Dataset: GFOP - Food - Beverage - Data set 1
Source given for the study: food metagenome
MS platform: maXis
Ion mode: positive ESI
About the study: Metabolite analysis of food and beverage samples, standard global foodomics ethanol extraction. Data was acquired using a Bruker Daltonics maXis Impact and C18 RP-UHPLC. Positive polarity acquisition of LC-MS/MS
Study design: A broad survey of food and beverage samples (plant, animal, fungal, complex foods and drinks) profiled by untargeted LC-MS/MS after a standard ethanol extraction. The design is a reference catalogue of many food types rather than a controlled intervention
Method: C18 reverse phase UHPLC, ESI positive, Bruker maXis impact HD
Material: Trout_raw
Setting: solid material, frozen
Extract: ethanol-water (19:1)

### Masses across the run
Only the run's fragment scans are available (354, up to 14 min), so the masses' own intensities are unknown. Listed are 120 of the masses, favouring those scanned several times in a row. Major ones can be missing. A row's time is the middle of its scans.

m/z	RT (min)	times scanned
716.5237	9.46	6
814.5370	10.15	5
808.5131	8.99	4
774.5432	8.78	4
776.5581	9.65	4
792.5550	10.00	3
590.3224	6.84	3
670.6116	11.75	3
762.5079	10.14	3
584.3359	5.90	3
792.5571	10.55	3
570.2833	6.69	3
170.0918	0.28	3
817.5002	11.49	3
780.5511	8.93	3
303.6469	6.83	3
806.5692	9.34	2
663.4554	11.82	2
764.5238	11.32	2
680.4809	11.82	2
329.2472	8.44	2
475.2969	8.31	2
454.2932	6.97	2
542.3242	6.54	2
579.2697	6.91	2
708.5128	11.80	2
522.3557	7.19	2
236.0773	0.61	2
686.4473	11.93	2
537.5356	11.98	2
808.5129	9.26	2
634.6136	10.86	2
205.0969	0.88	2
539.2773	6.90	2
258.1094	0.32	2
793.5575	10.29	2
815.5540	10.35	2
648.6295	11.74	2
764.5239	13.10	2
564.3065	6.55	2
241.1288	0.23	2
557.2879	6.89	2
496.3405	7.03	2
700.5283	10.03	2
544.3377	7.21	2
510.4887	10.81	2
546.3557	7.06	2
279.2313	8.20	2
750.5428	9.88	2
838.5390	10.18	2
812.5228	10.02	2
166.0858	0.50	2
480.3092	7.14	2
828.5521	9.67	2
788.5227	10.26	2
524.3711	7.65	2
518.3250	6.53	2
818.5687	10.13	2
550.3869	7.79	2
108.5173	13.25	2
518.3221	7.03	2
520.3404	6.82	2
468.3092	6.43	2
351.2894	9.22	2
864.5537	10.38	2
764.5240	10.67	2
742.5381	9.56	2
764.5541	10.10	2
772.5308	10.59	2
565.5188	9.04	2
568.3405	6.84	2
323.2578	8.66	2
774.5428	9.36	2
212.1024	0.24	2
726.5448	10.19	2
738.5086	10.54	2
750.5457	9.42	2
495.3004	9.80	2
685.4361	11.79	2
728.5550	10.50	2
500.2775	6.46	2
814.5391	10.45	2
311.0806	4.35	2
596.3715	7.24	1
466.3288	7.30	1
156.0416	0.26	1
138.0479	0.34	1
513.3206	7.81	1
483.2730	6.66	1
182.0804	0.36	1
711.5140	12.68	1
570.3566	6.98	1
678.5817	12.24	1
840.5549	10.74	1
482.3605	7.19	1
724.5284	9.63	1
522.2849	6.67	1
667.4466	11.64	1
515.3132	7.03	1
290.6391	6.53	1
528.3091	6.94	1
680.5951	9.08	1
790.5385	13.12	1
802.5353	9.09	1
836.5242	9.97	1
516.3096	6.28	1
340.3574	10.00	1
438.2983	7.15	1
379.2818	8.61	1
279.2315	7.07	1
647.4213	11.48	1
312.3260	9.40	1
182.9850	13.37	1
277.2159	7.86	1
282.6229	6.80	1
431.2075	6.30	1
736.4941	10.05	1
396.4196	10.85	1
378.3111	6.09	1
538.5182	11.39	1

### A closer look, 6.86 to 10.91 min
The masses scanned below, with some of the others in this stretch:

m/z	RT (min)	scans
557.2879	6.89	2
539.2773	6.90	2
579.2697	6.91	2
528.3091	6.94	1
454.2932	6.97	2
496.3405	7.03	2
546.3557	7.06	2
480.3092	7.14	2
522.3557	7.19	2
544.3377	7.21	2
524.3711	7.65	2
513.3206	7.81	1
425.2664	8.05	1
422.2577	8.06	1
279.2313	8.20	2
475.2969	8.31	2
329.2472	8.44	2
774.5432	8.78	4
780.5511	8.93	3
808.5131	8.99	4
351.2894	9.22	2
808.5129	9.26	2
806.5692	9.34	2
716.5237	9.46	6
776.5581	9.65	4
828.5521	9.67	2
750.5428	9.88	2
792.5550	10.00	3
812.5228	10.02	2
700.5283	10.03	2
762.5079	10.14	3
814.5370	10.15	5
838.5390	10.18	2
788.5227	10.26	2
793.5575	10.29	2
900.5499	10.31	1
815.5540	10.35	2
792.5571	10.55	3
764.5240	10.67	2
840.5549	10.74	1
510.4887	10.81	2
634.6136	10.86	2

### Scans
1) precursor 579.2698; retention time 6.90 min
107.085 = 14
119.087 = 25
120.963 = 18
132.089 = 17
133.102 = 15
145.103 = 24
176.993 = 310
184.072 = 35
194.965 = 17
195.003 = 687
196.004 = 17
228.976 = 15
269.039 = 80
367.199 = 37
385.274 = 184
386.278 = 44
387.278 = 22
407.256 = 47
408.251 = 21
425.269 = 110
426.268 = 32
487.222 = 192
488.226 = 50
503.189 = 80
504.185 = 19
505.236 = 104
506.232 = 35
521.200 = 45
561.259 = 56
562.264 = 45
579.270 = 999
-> Probably LPG 22:6, C28H45O9P, as [M+Na]+.
Peak assignments:
  176.993 = C3H7NaO5P+
  195.003 = C3H9NaO6P+
  367.199 = C18H33NaO4P+
  385.274 = C25H37O3+
  425.269 = C27H37O4+
  505.236 = C27H38O7P+
  561.259 = C28H43NaO8P+
  579.270 = C28H45NaO9P+ (precursor)

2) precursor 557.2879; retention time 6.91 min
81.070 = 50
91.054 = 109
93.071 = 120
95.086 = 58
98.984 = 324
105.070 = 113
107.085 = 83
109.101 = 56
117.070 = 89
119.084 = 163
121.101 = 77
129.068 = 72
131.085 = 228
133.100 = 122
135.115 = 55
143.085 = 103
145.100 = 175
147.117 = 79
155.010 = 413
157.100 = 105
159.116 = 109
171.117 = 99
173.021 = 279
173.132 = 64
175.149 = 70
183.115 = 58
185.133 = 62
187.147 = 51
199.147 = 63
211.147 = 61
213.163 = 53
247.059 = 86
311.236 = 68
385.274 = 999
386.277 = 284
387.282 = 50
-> Comes out with scan 1, and together they fit one molecule, C28H45O9P, as [M+Na]+ there and [M+H]+ here. Tentatively the lipid LPG 22:6 (C28H45O9P, [M+H]+).
Peak assignments:
  81.070 = C6H9+
  91.054 = C7H7+
  93.071 = C7H9+
  95.086 = C7H11+
  98.984 = H4O4P+
  105.070 = C8H9+
  107.085 = C8H11+
  109.101 = C8H13+
  117.070 = C9H9+
  119.084 = C9H11+
  121.101 = C9H13+
  131.085 = C10H11+
  133.100 = C10H13+
  143.085 = C11H11+
  145.100 = C11H13+
  147.117 = C11H15+
  155.010 = C3H8O5P+
  157.100 = C12H13+
  159.116 = C12H15+
  171.117 = C13H15+
  173.021 = C3H10O6P+
  173.132 = C13H17+
  183.115 = C7H20O3P+
  185.133 = C14H17+
  187.147 = C14H19+
  199.147 = C15H19+
  211.147 = C16H19+
  213.163 = C16H21+
  247.059 = C13H11O5+
  311.236 = C22H31O+
  385.274 = C25H37O3+

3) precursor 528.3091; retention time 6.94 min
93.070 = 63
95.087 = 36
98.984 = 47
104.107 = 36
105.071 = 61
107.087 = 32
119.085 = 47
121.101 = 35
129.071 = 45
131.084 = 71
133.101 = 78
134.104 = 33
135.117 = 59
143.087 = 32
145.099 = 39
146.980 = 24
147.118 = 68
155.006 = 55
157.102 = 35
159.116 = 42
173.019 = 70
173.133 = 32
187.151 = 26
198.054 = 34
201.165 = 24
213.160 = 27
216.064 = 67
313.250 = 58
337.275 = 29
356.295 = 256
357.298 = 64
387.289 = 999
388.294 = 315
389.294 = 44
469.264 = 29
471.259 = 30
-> Tentatively the lipid LPE 22:5 (C27H46NO7P, [M+H]+).
Peak assignments:
  93.070 = C7H9+
  98.984 = H4O4P+
  119.085 = C9H11+
  133.101 = C10H13+
  135.117 = C10H15+
  147.118 = C11H15+
  159.116 = C12H15+
  173.019 = C3H10O6P+
  356.295 = C24H38NO+
  387.289 = C25H39O3+

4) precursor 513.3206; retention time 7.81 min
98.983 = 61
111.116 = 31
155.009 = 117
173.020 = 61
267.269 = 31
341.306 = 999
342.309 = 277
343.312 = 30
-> Probably LPG 18:0, C24H49O9P, as [M+H]+.
Peak assignments:
  155.009 = C3H8O5P+
  173.020 = C3H10O6P+
  341.306 = C21H41O3+

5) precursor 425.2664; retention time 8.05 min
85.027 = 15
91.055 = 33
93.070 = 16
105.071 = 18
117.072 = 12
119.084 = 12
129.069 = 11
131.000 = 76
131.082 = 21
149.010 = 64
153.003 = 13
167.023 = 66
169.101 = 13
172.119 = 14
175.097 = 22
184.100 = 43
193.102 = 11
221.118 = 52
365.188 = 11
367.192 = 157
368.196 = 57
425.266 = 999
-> The ion is C25H38NaO4+. This ion alone may not settle the call.

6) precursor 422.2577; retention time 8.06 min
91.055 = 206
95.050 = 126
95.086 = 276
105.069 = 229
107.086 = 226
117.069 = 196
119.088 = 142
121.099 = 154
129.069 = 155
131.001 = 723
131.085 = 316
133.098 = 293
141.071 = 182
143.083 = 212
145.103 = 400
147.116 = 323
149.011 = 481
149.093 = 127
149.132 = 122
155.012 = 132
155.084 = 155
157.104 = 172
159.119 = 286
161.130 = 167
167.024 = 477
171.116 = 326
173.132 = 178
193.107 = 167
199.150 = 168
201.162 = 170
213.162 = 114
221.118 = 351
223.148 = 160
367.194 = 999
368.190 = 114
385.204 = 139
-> By mass alone: 173.132 C13H17+, 149.132 C11H17+, 147.116 C11H15+, 131.085 C10H11+, 129.069 C10H9+, 107.086 C8H11+, 105.069 C8H9+, 95.086 C7H11+, 95.050 C6H7O+, 91.055 C7H7+. Often a marker: 91.055 (benzyl or tropylium); isomers are possible.

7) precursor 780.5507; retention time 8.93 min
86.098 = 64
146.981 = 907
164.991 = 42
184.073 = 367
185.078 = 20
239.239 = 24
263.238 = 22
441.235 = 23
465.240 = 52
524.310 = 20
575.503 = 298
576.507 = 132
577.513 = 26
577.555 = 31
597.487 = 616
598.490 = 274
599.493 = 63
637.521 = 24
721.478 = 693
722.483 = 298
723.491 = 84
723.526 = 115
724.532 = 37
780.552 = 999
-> Tentatively the lipid PC 34:2 (C42H80NO8P, [M+Na]+).
Peak assignments:
  146.981 = C2H5NaO4P+
  164.991 = C2H7NaO5P+
  465.240 = C23H39NaO6P+
  721.478 = C39H71NaO8P+
  723.491 = C39H73NaO8P+
  780.552 = C42H80NNaO8P+ (precursor)

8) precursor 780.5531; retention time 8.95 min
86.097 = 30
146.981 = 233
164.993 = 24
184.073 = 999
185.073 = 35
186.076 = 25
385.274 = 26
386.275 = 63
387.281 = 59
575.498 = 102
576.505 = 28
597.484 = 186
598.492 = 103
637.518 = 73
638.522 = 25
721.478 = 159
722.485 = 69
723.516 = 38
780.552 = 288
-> Best ion formula, uncertain: C42H80NNaO8P+. Class: Glycerophospholipids.
Peak assignments:
  146.981 = C2H5NaO4P+
  721.478 = C39H71NaO8P+
  780.552 = C42H80NNaO8P+ (precursor)

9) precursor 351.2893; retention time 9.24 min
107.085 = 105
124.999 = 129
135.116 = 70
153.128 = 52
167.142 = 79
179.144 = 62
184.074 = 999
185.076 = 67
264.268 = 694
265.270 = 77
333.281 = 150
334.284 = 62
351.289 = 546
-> By mass alone: 153.128 C10H17O+, 135.116 C10H15+, 107.085 C8H11+.

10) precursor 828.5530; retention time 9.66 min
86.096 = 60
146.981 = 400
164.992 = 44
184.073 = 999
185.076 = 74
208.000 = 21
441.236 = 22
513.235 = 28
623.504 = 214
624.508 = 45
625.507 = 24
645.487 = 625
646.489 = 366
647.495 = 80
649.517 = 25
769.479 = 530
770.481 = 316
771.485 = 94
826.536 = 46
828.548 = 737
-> Best ion formula, uncertain: C46H80NNaO8P+. Class: Glycerophospholipids.
Peak assignments:
  86.096 = C5H12N+
  146.981 = C2H5NaO4P+
  164.992 = C2H7NaO5P+
  769.479 = C43H71NaO8P+
  770.481 = C43H72NaO8P+•
  828.548 = C46H80NNaO8P+ (precursor)

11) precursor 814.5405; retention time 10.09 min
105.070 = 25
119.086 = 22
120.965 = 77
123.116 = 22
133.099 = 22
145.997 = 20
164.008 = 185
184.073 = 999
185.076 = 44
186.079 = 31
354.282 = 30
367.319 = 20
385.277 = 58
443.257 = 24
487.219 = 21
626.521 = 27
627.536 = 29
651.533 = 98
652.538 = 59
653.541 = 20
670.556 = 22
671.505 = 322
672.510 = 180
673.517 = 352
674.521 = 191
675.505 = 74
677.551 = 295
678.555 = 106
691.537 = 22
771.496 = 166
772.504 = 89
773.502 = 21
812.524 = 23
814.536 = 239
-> Best ion formula, uncertain: C45H78NNaO8P+.
Peak assignments:
  164.008 = C2H8NNaO4P+
  675.505 = C39H73NaO5P+
  771.496 = C43H73NaO8P+
  814.536 = C45H78NNaO8P+ (precursor)

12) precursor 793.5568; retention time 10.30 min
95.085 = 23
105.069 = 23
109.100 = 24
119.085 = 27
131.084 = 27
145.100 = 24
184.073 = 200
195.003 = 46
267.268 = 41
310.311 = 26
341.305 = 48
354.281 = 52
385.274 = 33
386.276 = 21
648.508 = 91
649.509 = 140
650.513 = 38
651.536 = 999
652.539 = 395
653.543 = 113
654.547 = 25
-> Best ion formula, uncertain: C45H79NO8P+. Class: Glycerophospholipids. What was isolated is the M+1 isotope of that ion.

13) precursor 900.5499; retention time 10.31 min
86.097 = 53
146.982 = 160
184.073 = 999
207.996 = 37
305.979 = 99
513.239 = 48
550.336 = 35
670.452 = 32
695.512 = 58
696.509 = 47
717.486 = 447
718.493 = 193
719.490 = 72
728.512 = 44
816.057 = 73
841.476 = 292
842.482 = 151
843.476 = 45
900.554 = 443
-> Best ion formula, uncertain: C52H80NNaO8P+. Class: Glycerophospholipids.
Peak assignments:
  86.097 = C5H12N+
  146.982 = C2H5NaO4P+
  841.476 = C49H71NaO8P+
  842.482 = C49H72NaO8P+•
  900.554 = C52H80NNaO8P+ (precursor)

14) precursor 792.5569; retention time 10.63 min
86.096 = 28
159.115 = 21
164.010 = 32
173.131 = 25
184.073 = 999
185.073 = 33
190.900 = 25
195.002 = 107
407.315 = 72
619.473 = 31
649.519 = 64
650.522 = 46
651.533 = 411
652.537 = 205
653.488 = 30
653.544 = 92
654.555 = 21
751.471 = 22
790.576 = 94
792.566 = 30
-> The ion is C45H79NO8P+. Class: Glycerophospholipids.
Peak assignments:
  407.315 = C25H43O4+
  651.533 = C43H71O4+

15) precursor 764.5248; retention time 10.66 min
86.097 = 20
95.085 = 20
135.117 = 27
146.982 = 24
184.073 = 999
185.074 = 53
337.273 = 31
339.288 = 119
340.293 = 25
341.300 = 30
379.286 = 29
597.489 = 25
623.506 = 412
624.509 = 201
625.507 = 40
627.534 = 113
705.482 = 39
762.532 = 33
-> The ion is C43H75NO8P+. Class: Glycerophospholipids.
Peak assignments:
  339.288 = C21H39O3+
  623.506 = C41H67O4+
  627.534 = C41H71O4+

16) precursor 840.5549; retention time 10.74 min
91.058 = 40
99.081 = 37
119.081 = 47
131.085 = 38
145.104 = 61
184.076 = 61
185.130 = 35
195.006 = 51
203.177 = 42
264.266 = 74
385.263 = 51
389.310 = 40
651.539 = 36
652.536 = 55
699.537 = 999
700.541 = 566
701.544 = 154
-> The ion is C49H79NO8P+. Class: Glycerophospholipids. A better scan would help confirm this.
Peak assignments:
  699.537 = C47H71O4+
  700.541 = C43H75NO4P+

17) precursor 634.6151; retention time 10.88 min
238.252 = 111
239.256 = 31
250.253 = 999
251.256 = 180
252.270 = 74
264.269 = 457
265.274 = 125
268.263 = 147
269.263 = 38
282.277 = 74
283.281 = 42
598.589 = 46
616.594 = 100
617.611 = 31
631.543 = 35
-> Fragments are those of a ceramide. Mass fits Cer 41:2;O2, C41H79NO3, as [M+H]+.
Peak assignments:
  238.252 = C16H32N+
  250.253 = C17H32N+
  252.270 = C17H34N+
  264.269 = C18H34N+
  268.263 = C17H34NO+
  282.277 = C18H36NO+
  598.589 = C41H76NO+

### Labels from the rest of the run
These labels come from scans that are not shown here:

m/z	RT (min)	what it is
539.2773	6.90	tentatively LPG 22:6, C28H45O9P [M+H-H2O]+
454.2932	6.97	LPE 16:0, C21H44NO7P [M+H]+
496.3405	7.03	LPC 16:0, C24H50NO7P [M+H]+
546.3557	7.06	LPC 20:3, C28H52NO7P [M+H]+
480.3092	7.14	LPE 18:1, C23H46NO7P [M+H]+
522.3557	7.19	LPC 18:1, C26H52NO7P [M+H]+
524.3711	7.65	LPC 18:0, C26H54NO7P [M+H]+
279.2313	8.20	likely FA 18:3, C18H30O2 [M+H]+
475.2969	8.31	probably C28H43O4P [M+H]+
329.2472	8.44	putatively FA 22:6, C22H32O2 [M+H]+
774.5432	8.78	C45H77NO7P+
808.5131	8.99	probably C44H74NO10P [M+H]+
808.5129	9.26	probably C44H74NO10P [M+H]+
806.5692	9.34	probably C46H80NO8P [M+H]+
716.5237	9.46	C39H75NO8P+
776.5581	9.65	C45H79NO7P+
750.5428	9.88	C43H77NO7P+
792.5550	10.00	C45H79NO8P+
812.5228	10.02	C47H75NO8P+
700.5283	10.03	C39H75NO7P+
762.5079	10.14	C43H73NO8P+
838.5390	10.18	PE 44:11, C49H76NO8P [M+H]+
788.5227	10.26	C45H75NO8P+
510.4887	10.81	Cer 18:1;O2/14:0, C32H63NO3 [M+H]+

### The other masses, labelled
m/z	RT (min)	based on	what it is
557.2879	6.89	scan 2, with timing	probably [M+H]+ of the molecule that gives 579.2697 (likely LPG 22:6)
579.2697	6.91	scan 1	likely LPG 22:6, C28H45O9P [M+Na]+
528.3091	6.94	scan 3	tentatively LPE 22:5, C27H46NO7P [M+H]+
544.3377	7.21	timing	probably [M+Na]+ of the molecule that gives 522.3557 (LPC 18:1)
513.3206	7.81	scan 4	likely LPG 18:0, C24H49O9P [M+H]+
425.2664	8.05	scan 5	probably C25H38NaO4+
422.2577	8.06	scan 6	unassigned
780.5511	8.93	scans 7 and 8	tentatively PC 34:2, C42H80NO8P [M+Na]+
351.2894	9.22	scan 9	unassigned
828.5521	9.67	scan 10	tentatively C46H80NNaO8P+
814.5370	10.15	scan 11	tentatively C45H78NNaO8P+
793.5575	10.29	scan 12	perhaps an isotope peak of C45H79NO8P+
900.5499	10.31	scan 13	tentatively C52H80NNaO8P+
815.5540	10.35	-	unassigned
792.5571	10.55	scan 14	C45H79NO8P+
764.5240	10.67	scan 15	C43H75NO8P+
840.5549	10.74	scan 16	probably C49H79NO8P+
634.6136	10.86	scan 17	Cer 41:2;O2, C41H79NO3 [M+H]+

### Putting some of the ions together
- At 6.91 min, 2 masses probably come from one molecule, likely LPG 22:6 (C28H45O9P): 579.2697 [M+Na]+ and 557.2879 [M+H]+.
- At 7.19 min, 2 masses probably come from one molecule, LPC 18:1 (C26H52NO7P): 522.3557 [M+H]+ and 544.3377 [M+Na]+.